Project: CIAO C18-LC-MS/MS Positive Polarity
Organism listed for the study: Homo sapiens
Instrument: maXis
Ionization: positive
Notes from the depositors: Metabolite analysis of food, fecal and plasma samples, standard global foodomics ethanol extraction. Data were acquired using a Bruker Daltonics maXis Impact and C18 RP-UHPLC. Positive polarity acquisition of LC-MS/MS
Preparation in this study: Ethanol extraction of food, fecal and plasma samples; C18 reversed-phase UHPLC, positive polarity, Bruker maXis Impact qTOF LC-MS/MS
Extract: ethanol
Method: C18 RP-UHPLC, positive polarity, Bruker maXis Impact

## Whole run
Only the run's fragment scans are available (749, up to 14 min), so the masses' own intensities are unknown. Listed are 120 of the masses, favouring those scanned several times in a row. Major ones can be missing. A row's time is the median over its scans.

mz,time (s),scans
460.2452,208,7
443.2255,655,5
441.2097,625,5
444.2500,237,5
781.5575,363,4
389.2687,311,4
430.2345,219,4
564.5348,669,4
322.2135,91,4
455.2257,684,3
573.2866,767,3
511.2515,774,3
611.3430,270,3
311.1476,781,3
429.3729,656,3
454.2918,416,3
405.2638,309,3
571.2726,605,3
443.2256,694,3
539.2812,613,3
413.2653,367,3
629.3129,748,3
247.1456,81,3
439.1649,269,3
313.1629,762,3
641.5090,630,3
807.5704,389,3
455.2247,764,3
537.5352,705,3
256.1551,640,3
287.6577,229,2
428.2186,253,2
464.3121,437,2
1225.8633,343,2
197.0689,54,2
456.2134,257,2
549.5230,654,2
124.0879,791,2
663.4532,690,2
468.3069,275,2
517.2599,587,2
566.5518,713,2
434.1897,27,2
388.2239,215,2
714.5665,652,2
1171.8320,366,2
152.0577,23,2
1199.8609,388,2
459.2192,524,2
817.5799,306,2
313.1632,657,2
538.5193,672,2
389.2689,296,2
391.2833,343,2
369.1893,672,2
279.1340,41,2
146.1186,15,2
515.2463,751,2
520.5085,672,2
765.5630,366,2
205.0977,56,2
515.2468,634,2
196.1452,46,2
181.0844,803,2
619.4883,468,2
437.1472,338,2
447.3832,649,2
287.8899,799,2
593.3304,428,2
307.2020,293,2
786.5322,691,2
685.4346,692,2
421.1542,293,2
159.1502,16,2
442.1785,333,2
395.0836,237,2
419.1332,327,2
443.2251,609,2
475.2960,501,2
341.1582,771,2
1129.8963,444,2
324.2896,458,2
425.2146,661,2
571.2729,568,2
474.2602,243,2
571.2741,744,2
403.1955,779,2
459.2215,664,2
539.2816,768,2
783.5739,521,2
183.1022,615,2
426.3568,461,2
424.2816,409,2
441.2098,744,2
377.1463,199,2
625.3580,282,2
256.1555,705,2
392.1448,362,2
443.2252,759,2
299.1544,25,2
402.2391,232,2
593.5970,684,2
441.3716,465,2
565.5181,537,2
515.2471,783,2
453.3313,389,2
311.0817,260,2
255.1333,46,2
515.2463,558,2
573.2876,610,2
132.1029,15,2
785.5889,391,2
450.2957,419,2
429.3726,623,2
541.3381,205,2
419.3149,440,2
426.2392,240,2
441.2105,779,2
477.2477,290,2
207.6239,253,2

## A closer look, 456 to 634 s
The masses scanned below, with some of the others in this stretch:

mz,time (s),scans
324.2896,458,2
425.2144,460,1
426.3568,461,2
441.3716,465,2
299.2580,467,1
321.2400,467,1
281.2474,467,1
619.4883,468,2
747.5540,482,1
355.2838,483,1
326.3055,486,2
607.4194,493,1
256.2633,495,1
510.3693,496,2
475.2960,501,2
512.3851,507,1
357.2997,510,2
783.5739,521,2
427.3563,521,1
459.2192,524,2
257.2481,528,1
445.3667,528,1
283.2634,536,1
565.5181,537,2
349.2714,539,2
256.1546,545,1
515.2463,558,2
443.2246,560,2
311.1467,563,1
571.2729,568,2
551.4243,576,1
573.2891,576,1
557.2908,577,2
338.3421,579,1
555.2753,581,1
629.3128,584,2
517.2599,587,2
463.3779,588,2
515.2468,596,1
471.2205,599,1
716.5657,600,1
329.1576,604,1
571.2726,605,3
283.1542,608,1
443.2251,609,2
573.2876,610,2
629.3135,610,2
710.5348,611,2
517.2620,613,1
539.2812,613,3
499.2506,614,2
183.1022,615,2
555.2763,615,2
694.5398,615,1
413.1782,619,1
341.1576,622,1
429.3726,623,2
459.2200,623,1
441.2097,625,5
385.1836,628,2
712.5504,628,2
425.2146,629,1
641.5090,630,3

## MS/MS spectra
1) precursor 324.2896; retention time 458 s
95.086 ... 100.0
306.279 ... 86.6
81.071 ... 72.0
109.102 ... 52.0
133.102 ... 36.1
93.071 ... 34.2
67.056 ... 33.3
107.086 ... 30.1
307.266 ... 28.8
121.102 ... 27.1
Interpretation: Composition C20H38NO2+; not identified further. Confidence 1.00.
Peaks:
- 307.266 C20H35O2+ loss of NH3
- 306.279 C20H36NO+ loss of H2O
- 133.102 C10H13+
- 121.102 C9H13+
- 109.102 C8H13+
- 107.086 C8H11+
- 95.086 C7H11+
- 93.071 C7H9+
- 81.071 C6H9+
- 67.056 C5H7+

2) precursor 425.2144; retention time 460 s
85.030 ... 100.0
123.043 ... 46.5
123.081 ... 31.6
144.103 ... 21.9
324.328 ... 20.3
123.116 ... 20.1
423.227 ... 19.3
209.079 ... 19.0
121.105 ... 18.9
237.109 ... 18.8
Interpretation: Tentative composition C20H34NaO8+. The call may need more than this one scan. Confidence 0.68.
Peaks:
- 237.109 C11H18NaO4+ loss of C9H16O4
- 85.030 C4H5O2+

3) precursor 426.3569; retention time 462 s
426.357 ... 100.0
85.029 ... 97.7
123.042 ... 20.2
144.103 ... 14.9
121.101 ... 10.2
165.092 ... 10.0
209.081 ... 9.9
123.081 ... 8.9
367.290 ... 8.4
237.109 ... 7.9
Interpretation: CAR 18:1, C25H47NO4, [M+H]+; acylcarnitine by its class-specific fragments. The chain is known only by its carbons and double bonds.
Peaks:
- 426.357 C25H48NO4+ precursor
- 165.092 C10H13O2+
- 144.103 C7H14NO2+
- 121.101 C9H13+
- 85.029 C4H5O2+

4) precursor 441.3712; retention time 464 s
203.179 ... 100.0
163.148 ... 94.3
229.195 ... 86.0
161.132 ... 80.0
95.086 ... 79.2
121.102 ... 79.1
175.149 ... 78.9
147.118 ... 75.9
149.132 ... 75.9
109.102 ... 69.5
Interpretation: Level 2: Soyaspongenol C | C30H48O2 | [M+H]+ | CC1(C)C=CC2(C)CCC3(C)C(=CCC4C5(C)CCC(O)C(C)(CO)C5CCC43C)C2C1 Regioisomers cannot be ruled out by MS2.
Peaks:
- 229.195 C17H25+
- 203.179 C15H23+
- 175.149 C13H19+
- 163.148 C12H19+
- 161.132 C12H17+
- 149.132 C11H17+
- 147.118 C11H15+
- 121.102 C9H13+
- 109.102 C8H13+
- 95.086 C7H11+

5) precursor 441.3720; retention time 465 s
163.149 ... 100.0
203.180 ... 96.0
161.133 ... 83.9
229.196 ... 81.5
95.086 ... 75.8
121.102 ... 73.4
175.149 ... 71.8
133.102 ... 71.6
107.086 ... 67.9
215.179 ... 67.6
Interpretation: [M+H]+ of Soyaspongenol C (C30H48O2); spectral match. CC1(C)C=CC2(C)CCC3(C)C(=CCC4C5(C)CCC(O)C(C)(CO)C5CCC43C)C2C1 Regioisomers cannot be ruled out by MS2.
Peaks:
- 229.196 C17H25+
- 215.179 C16H23+
- 203.180 C15H23+
- 175.149 C13H19+
- 163.149 C12H19+
- 161.133 C12H17+
- 133.102 C10H13+
- 121.102 C9H13+
- 107.086 C8H11+
- 95.086 C7H11+

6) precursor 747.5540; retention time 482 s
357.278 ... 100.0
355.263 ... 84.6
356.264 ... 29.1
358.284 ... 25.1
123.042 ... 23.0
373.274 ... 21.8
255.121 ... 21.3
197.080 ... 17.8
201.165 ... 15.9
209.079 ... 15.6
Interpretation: Tentative composition C48H75O6+. Another ion of the same compound would help confirm this. Confidence 0.65.
Peaks:
- 373.274 C24H37O3+
- 357.278 C24H37O2+
- 355.263 C24H35O2+
- 201.165 C15H21+
- 197.080 C10H13O4+

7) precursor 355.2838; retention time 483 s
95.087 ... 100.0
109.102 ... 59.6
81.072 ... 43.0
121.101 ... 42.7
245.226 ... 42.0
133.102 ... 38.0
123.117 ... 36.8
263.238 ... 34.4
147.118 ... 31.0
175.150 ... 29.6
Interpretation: Composition C21H39O4+; not identified further. Confidence 1.00.
Peaks:
- 263.238 C18H31O+ loss of C3H8O3
- 245.226 C18H29+
- 175.150 C13H19+
- 147.118 C11H15+
- 133.102 C10H13+
- 123.117 C9H15+
- 121.101 C9H13+
- 109.102 C8H13+
- 95.087 C7H11+
- 81.072 C6H9+

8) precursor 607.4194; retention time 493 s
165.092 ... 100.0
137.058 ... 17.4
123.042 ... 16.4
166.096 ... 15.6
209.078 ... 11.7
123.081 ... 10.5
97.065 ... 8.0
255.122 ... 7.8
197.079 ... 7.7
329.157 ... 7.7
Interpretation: Tentative composition C35H59O8+. Confidence 0.79.
Peaks:
- 329.157 C23H21O2+
- 255.122 C13H19O5+
- 165.092 C10H13O2+
- 97.065 C6H9O+

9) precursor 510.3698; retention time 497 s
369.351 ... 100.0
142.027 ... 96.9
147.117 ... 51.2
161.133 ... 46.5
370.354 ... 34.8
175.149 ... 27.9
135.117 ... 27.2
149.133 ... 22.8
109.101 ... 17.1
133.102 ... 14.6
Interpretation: Level 2: C29H52NO4P | [M+H]+ | CC(C)CCCC(C)C1CCC2C3CC=C4CC(OP(=O)(O)OCCN)CCC4(C)C3CCC12C.
Peaks:
- 369.351 C27H45+ loss of C2H8NO4P
- 175.149 C13H19+
- 161.133 C12H17+
- 149.133 C11H17+
- 147.117 C11H15+
- 142.027 C2H9NO4P+
- 135.117 C10H15+
- 133.102 C10H13+
- 109.101 C8H13+

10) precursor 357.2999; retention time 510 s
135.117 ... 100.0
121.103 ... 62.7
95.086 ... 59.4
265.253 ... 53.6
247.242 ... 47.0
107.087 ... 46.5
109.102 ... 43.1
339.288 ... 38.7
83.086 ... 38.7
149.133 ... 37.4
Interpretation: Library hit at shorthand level: MG 18:1 | C21H40O4 | [M+H]+.
Peaks:
- 339.288 C21H39O3+ loss of H2O
- 265.253 C18H33O+ loss of C3H8O3
- 247.242 C18H31+
- 149.133 C11H17+
- 135.117 C10H15+
- 121.103 C9H13+
- 109.102 C8H13+
- 107.087 C8H11+
- 95.086 C7H11+
- 83.086 C6H11+

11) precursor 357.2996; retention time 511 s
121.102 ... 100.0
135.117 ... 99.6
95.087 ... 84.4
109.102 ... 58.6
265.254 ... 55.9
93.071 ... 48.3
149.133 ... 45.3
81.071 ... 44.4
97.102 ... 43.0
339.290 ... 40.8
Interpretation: MG 18:1, C21H40O4, [M+H]+ (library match).
Peaks:
- 339.290 C21H39O3+ loss of H2O
- 265.254 C18H33O+ loss of C3H8O3
- 149.133 C11H17+
- 135.117 C10H15+
- 121.102 C9H13+
- 109.102 C8H13+
- 97.102 C7H13+
- 95.087 C7H11+
- 93.071 C7H9+
- 81.071 C6H9+

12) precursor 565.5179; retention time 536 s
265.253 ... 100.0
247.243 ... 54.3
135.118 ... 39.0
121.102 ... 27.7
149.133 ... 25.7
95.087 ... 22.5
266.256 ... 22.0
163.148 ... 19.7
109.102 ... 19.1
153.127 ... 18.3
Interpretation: Composition C36H69O4+; not identified further. Confidence 1.00.
Peaks:
- 265.253 C18H33O+
- 247.243 C18H31+
- 163.148 C12H19+
- 153.127 C10H17O+
- 149.133 C11H17+
- 135.118 C10H15+
- 121.102 C9H13+
- 109.102 C8H13+
- 95.087 C7H11+

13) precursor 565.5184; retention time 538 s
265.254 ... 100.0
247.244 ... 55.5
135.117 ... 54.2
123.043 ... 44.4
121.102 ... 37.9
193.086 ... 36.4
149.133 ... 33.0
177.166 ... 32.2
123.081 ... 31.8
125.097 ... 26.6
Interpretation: Composition C36H69O4+; not identified further. Confidence 0.96. Class: Fatty Acyls.
Peaks:
- 265.254 C18H33O+
- 247.244 C18H31+
- 177.166 C13H21+
- 149.133 C11H17+
- 135.117 C10H15+
- 125.097 C8H13O+
- 121.102 C9H13+

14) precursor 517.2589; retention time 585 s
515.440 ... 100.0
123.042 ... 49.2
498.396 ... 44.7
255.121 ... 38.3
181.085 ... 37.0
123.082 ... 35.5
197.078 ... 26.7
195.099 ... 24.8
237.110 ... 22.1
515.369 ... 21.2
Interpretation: Not annotated.

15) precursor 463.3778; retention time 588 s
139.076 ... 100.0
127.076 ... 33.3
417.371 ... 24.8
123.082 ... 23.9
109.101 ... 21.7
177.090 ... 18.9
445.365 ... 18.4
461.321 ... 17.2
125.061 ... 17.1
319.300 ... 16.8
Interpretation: Tentative composition C29H51O4+. Confidence 0.84.
Peaks:
- 417.371 C28H49O2+ loss of CH2O2
- 319.300 C22H39O+ loss of C7H12O3
- 139.076 C8H11O2+
- 127.076 C7H11O2+
- 125.061 C7H9O2+
- 109.101 C8H13+
Ranked candidates for C29H50O4 [M+H]+:
- Alpha-Tocospiro A, CC(=O)C1(O)C(C)=C(C)C(=O)C12CCC(C)(CCCC(C)CCCC(C)CCCC(C)C)O2: 0.20
- CC(=O)C12OC(C)(CCCC(C)CCCC(C)CCCC(C)C)CCC1(O)C(=O)C(C)=C2C: 0.08
- something else: 0.72

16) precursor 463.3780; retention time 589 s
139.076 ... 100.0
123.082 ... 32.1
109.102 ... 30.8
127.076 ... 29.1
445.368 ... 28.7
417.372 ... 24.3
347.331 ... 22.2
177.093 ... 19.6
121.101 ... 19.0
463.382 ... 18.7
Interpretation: Tentative composition C29H51O4+. Confidence 0.88.
Peaks:
- 463.382 C29H51O4+ precursor
- 445.368 C29H49O3+ loss of H2O
- 417.372 C28H49O2+ loss of CH2O2
- 347.331 C24H43O+ loss of C5H8O3
- 177.093 C11H13O2+
- 139.076 C8H11O2+
- 127.076 C7H11O2+
- 121.101 C9H13+
- 109.102 C8H13+

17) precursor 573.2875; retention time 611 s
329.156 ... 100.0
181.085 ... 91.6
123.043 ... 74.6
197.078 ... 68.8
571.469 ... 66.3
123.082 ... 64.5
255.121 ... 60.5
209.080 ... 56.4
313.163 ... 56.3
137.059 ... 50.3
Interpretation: Tentative formulas, best first: C26H46NaO12+, score 0.11.

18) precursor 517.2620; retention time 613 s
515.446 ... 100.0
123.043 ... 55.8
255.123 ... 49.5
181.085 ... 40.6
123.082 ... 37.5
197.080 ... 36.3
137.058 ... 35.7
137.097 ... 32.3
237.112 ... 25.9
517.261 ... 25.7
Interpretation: Unassigned.

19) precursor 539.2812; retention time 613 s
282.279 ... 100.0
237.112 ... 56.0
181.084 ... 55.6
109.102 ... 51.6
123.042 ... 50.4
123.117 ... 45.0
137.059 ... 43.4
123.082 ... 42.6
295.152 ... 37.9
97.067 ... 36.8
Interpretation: Tentative composition C26H44NaO10+. The call may need more than this one scan. Confidence 0.63.
Peaks:
- 295.152 C14H24NaO5+
- 181.084 C8H14NaO3+
- 137.059 C6H10NaO2+
- 123.117 C9H15+
- 109.102 C8H13+

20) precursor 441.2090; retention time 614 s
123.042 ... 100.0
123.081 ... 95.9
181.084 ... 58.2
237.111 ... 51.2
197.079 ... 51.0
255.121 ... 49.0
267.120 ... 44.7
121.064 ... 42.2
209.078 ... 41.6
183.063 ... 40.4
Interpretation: Likely formula C20H34O9 ([M+Na]+, ion C20H34NaO9+). A better scan would help confirm this. Confidence 0.81.
Peaks:
- 267.120 C12H20NaO5+ loss of C8H14O4
- 237.111 C11H18NaO4+
- 197.079 C8H14NaO4+
- 183.063 C7H12NaO4+
- 181.084 C8H14NaO3+
- 121.064 C6H10NaO+

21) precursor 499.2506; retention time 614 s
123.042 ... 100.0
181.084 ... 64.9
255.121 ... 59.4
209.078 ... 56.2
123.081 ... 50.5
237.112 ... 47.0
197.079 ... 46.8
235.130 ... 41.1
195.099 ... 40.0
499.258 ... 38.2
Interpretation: Tentative composition C20H39N2O12+. The call may need more than this one scan. Confidence 0.53.
Peaks:
- 255.121 C8H19N2O7+
- 237.112 C13H17O4+
- 235.130 C9H19N2O5+
- 197.079 C5H13N2O6+
- 195.099 C6H15N2O5+
- 181.084 C5H13N2O5+

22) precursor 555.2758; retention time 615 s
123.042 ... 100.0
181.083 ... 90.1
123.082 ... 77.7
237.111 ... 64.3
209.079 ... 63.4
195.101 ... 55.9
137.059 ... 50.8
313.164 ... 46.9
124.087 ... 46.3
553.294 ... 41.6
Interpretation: Tentative formulas, best first: C26H44NaO11+, score 0.12.

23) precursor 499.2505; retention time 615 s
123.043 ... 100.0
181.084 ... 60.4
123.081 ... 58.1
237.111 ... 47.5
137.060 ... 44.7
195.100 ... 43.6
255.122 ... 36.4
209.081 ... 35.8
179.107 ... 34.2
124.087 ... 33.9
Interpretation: Tentative composition C23H40NaO10+. Confidence 0.56.
Peaks:
- 195.100 C9H16NaO3+
- 181.084 C8H14NaO3+
- 179.107 C11H15O2+
- 137.060 C8H9O2+

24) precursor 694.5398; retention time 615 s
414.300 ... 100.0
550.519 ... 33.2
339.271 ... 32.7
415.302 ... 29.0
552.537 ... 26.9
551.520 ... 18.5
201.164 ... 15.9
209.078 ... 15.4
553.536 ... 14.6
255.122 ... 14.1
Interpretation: Tentative composition C44H72NO5+. Confidence 0.56.
Peaks:
- 553.536 C39H69O+ loss of C5H3NO4
- 551.520 C39H67O+ loss of C5H5NO4
- 414.300 C26H40NO3+
- 339.271 C24H35O+
- 255.122 C13H19O5+
- 201.164 C15H21+

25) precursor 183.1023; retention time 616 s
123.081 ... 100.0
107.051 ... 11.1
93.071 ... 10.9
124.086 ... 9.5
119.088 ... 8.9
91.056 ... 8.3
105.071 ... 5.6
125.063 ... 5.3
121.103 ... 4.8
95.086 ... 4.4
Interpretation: Composition C10H15O3+; not identified further. Confidence 0.99.
Peaks:
- 121.103 C9H13+ loss of CH2O3
- 107.051 C7H7O+ loss of C3H8O2
- 105.071 C8H9+ loss of C2H6O3
- 95.086 C7H11+ loss of C3H4O3
- 93.071 C7H9+ loss of C3H6O3

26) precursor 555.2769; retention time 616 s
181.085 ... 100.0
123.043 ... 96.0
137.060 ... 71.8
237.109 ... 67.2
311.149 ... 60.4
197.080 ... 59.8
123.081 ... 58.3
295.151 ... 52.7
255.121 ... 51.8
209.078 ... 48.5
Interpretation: No annotation.

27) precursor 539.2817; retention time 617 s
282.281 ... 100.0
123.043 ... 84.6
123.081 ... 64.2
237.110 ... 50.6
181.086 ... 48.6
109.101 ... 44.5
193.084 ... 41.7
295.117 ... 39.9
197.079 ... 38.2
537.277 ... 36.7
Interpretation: Unassigned.

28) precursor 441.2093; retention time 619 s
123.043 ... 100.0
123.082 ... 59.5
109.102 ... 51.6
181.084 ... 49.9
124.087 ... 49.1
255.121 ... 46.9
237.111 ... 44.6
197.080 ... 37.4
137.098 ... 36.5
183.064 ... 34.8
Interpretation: Likely formula C20H34O9 ([M+Na]+, ion C20H34NaO9+). A better scan would help confirm this. Confidence 0.70.
Peaks:
- 237.111 C11H18NaO4+
- 183.064 C7H12NaO4+
- 181.084 C8H14NaO3+
- 137.098 C9H13O+
- 109.102 C8H13+

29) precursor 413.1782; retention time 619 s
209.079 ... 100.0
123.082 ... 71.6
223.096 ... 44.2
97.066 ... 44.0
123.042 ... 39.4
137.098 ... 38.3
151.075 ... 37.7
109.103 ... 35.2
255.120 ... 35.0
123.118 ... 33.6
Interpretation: Fragments with one fitting formula: 137.098 C9H13O+, 123.118 C9H15+, 109.103 C8H13+. Tentative formulas, best first: C18H30NaO9+, score 0.15.

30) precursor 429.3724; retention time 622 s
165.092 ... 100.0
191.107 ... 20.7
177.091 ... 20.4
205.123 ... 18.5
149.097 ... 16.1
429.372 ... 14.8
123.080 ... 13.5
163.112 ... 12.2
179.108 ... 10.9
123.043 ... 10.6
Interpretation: Tentative composition C29H49O2+. Confidence 0.68.
Peaks:
- 429.372 C29H49O2+ precursor
- 205.123 C13H17O2+
- 191.107 C12H15O2+
- 179.108 C11H15O2+
- 177.091 C11H13O2+
- 165.092 C10H13O2+
- 163.112 C11H15O+
- 149.097 C10H13O+

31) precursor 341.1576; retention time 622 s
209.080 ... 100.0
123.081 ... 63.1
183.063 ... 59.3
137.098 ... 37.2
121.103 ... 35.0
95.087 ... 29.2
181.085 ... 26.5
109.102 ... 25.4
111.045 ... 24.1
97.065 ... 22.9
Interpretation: Tentative composition C15H26NaO7+. Another ion of the same compound would help confirm this. Confidence 0.65.
Peaks:
- 183.063 C7H12NaO4+ loss of C8H14O3
- 137.098 C9H13O+
- 121.103 C9H13+
- 111.045 C6H7O2+
- 109.102 C8H13+
- 97.065 C6H9O+
- 95.087 C7H11+

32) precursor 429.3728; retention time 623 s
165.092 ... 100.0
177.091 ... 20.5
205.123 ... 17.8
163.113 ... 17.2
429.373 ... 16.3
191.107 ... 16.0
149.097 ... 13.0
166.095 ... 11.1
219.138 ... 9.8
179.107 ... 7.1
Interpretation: Likely formula C29H48O2 ([M+H]+, ion C29H49O2+). Confidence 0.71. Class: Prenol lipids.
Peaks:
- 429.373 C29H49O2+ precursor
- 219.138 C14H19O2+
- 205.123 C13H17O2+
- 191.107 C12H15O2+
- 179.107 C11H15O2+
- 177.091 C11H13O2+
- 165.092 C10H13O2+
- 163.113 C11H15O+
- 149.097 C10H13O+

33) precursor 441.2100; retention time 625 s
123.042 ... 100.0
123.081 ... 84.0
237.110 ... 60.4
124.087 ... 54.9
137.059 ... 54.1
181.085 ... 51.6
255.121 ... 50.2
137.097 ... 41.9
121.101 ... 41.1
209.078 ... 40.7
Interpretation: Tentative composition C20H34NaO9+. A better scan would help confirm this. Confidence 0.59.
Peaks:
- 255.121 C11H20NaO5+ loss of C9H14O4
- 237.110 C11H18NaO4+
- 137.097 C9H13O+
- 121.101 C9H13+

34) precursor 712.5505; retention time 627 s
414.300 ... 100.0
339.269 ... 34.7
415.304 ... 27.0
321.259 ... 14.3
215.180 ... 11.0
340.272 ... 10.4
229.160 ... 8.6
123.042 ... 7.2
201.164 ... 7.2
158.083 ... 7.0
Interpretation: [M+H]+ of C44H73NO6; a weak lead is CCCCCC=CCC=CCCCCCCCC(=O)OC1CCC2(C)C(CCC3C2CC(O)C2(C)C(C(C)CCC(=O)NCC(=O)O)CCC32)C1 or something close to it. Confidence 0.57.
Peaks:
- 414.300 C26H40NO3+
- 339.269 C24H35O+
- 321.259 C24H33+
- 229.160 C16H21O+
- 215.180 C16H23+
- 201.164 C15H21+
- 158.083 C7H12NO3+

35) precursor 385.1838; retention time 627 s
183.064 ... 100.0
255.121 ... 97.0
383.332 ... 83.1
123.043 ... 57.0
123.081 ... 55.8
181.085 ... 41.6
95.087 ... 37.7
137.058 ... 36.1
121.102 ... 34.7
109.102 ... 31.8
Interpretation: Likely formula C17H30O8 ([M+Na]+, ion C17H30NaO8+). A better scan would help confirm this. Confidence 0.72.
Peaks:
- 255.121 C11H20NaO5+ loss of C6H10O3
- 181.085 C8H14NaO3+
- 137.058 C6H10NaO2+
- 121.102 C9H13+
- 109.102 C8H13+
- 95.087 C7H11+

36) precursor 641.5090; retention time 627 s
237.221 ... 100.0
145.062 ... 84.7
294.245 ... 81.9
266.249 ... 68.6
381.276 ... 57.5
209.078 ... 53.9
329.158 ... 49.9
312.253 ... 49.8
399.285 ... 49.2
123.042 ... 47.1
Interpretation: Likely formula C36H68N2O7 ([M+H]+, ion C36H69N2O7+). Confidence 0.98.
Peaks:
- 399.285 C21H39N2O5+
- 381.276 C21H37N2O4+
- 329.158 C16H25O7+
- 312.253 C18H34NO3+
- 294.245 C18H32NO2+
- 266.249 C17H32NO+
- 237.221 C16H29O+
- 145.062 C5H9N2O3+
Ranked candidates for C36H68N2O7 [M+H]+:
- NAGlySer 15:0/16:0, CCCCCCCCCCCCCCC(=O)OC(CCCCCCCC)CCCCCCC(=O)NCC(=O)NC(CO)C(=O)O: 0.23
- CC(C)CCCCCCCCCCCC(=O)OC(CCCCCCCCCCC(C)C)CC(=O)NCC(=O)NC(CO)C(=O)O: 0.18
- Topostin D (D640), CCCCCCCCCCCCCC(CC(=O)NCC(=O)NC(CO)C(=O)O)OC(=O)CCCCCCCCCCCC(C)C: 0.11
- something else: 0.48

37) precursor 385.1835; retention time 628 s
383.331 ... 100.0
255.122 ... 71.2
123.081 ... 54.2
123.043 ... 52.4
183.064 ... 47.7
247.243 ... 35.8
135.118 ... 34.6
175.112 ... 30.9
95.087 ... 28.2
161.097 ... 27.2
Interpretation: Likely formula C17H30O8 ([M+Na]+, ion C17H30NaO8+). A better scan would help confirm this. Confidence 0.73.
Peaks:
- 175.112 C12H15O+
- 161.097 C11H13O+
- 135.118 C10H15+
- 95.087 C7H11+

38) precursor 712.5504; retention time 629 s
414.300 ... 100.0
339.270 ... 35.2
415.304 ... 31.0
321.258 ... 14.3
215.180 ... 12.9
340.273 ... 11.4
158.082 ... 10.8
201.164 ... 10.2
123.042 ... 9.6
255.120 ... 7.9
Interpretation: [M+H]+ of C44H73NO6; a weak lead is CCCCCC=CCC=CCCCCCCCC(=O)OC1CCC2(C)C(CCC3C2CC(O)C2(C)C(C(C)CCC(=O)NCC(=O)O)CCC32)C1 or something close to it. Confidence 0.56.
Peaks:
- 414.300 C26H40NO3+
- 339.270 C24H35O+
- 321.258 C24H33+
- 215.180 C16H23+
- 201.164 C15H21+
- 158.082 C7H12NO3+

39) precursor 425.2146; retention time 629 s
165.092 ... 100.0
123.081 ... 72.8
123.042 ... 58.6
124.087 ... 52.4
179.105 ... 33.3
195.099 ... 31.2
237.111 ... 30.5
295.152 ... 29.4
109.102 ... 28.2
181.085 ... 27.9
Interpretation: Likely formula C20H34O8 ([M+Na]+, ion C20H34NaO8+). A better scan would help confirm this. Confidence 0.86.
Peaks:
- 237.111 C11H18NaO4+ loss of C9H16O4
- 195.099 C9H16NaO3+
- 181.085 C8H14NaO3+
- 179.105 C9H16NaO2+
- 165.092 C10H13O2+
- 109.102 C8H13+

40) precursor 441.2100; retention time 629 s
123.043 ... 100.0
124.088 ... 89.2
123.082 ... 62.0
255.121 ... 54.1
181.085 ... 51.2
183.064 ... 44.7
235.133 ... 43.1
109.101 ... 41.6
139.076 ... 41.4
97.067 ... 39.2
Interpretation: Likely formula C20H34O9 ([M+Na]+, ion C20H34NaO9+). A better scan would help confirm this. Confidence 0.79.
Peaks:
- 255.121 C11H20NaO5+ loss of C9H14O4
- 183.064 C7H12NaO4+
- 181.085 C8H14NaO3+
- 139.076 C8H11O2+
- 109.101 C8H13+

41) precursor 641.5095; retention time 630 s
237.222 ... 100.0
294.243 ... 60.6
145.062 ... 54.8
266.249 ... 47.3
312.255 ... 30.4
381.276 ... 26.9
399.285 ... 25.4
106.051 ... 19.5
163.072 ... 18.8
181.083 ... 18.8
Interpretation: Likely formula C36H68N2O7 ([M+H]+, ion C36H69N2O7+). Confidence 0.98.
Peaks:
- 399.285 C21H39N2O5+
- 381.276 C21H37N2O4+
- 312.255 C18H34NO3+
- 294.243 C18H32NO2+
- 266.249 C17H32NO+
- 237.222 C16H29O+
- 181.083 C5H13N2O5+
- 163.072 C5H11N2O4+
- 145.062 C5H9N2O3+
- 106.051 C3H8NO3+
Ranked candidates for C36H68N2O7 [M+H]+:
- NAGlySer 15:0/16:0, CCCCCCCCCCCCCCC(=O)OC(CCCCCCCC)CCCCCCC(=O)NCC(=O)NC(CO)C(=O)O: 0.23
- CC(C)CCCCCCCCCCCC(=O)OC(CCCCCCCCCCC(C)C)CC(=O)NCC(=O)NC(CO)C(=O)O: 0.18
- Topostin D (D640), CCCCCCCCCCCCCC(CC(=O)NCC(=O)NC(CO)C(=O)O)OC(=O)CCCCCCCCCCCC(C)C: 0.11
- something else: 0.48

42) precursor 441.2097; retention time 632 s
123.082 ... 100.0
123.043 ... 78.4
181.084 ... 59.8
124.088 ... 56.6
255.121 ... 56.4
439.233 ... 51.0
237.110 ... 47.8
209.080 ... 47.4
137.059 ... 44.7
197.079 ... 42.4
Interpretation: Tentative composition C20H34NaO9+. A better scan would help confirm this. Confidence 0.54.
Peaks:
- 237.110 C11H18NaO4+
- 197.079 C8H14NaO4+
- 181.084 C8H14NaO3+

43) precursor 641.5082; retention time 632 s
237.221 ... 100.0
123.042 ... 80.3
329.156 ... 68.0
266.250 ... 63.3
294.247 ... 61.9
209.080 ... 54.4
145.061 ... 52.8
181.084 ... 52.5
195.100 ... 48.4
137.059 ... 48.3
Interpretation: Likely formula C36H68N2O7 ([M+H]+, ion C36H69N2O7+). Confidence 0.95.
Peaks:
- 266.250 C17H32NO+
- 237.221 C16H29O+
- 181.084 C5H13N2O5+
- 145.061 C5H9N2O3+
- 137.059 C8H9O2+
Ranked candidates for C36H68N2O7 [M+H]+:
- NAGlySer 15:0/16:0, CCCCCCCCCCCCCCC(=O)OC(CCCCCCCC)CCCCCCC(=O)NCC(=O)NC(CO)C(=O)O: 0.23
- CC(C)CCCCCCCCCCCC(=O)OC(CCCCCCCCCCC(C)C)CC(=O)NCC(=O)NC(CO)C(=O)O: 0.18
- Topostin D (D640), CCCCCCCCCCCCCC(CC(=O)NCC(=O)NC(CO)C(=O)O)OC(=O)CCCCCCCCCCCC(C)C: 0.11
- something else: 0.48

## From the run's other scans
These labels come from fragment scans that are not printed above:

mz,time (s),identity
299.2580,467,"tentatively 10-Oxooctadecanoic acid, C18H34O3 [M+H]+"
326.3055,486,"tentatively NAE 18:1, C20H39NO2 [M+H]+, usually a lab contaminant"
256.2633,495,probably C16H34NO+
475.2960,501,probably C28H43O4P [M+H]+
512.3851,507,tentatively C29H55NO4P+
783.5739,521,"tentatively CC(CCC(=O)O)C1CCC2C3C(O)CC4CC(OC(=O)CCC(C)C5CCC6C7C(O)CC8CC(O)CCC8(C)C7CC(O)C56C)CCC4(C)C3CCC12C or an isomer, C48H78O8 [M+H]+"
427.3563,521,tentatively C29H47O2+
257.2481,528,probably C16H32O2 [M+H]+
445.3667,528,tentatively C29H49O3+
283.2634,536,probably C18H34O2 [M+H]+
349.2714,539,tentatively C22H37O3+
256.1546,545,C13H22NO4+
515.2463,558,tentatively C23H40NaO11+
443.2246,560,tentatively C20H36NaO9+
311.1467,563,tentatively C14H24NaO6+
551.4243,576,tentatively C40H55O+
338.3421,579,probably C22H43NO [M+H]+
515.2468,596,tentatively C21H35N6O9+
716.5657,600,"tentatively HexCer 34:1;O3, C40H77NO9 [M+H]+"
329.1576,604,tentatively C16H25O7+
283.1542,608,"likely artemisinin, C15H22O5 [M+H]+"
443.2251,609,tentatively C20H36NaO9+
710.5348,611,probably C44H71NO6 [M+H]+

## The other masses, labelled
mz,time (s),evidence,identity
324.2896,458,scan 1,C20H38NO2+
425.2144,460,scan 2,tentatively C20H34NaO8+
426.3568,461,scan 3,"CAR 18:1, C25H47NO4 [M+H]+"
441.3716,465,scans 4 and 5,"putatively Soyaspongenol C, C30H48O2 [M+H]+"
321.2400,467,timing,probably [M+Na]+ of the molecule that gives 299.2580 (tentatively 10-Oxooctadecanoic acid)
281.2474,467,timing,probably [M+H-H2O]+ of the molecule that gives 299.2580 (tentatively 10-Oxooctadecanoic acid)
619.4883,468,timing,probably [2M+Na]+ of the molecule that gives 299.2580 (tentatively 10-Oxooctadecanoic acid)
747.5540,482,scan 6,tentatively C48H75O6+
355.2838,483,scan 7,C21H39O4+
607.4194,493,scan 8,tentatively C35H59O8+
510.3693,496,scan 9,"putatively CC(C)CCCC(C)C1CCC2C3CC=C4CC(OP(=O)(O)OCCN)CCC4(C)C3CCC12C, C29H52NO4P [M+H]+"
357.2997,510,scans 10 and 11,"putatively MG 18:1, C21H40O4 [M+H]+"
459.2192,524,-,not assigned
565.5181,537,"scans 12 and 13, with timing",probably [2M+H]+ of the molecule that gives 283.2634 (C18H34O2)
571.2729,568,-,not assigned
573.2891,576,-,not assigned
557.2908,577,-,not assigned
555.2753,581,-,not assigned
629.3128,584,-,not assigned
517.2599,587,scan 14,not assigned
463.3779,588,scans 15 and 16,tentatively C29H51O4+
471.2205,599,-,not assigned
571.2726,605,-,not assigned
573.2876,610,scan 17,not assigned
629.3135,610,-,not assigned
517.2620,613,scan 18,not assigned
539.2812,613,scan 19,tentatively C26H44NaO10+
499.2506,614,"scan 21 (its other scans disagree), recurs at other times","tentatively C20H39N2O12+ (perhaps background, or a peak's tail)"
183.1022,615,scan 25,C10H15O3+
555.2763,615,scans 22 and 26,not assigned
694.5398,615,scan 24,tentatively C44H72NO5+
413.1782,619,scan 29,not assigned
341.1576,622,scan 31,tentatively C15H26NaO7+
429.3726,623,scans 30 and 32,probably C29H48O2 [M+H]+
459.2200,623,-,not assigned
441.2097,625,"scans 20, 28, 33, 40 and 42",probably C20H34O9 [M+Na]+
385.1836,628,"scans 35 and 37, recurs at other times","probably C17H30O8 [M+Na]+ (perhaps background, or a peak's tail)"
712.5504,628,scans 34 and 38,"tentatively CCCCCC=CCC=CCCCCCCCC(=O)OC1CCC2(C)C(CCC3C2CC(O)C2(C)C(C(C)CCC(=O)NCC(=O)O)CCC32)C1 or an isomer, C44H73NO6 [M+H]+"
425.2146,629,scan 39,probably C20H34O8 [M+Na]+
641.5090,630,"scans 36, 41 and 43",probably C36H68N2O7 [M+H]+

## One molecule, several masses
- At 467 s, 4 masses probably come from one molecule, tentatively 10-Oxooctadecanoic acid (C18H34O3): 299.2580 [M+H]+, 321.2400 [M+Na]+, 281.2474 [M+H-H2O]+ and 619.4883 [2M+Na]+.
- At 536 s, 2 masses probably come from one molecule, C18H34O2: 283.2634 [M+H]+ and 565.5181 [2M+H]+.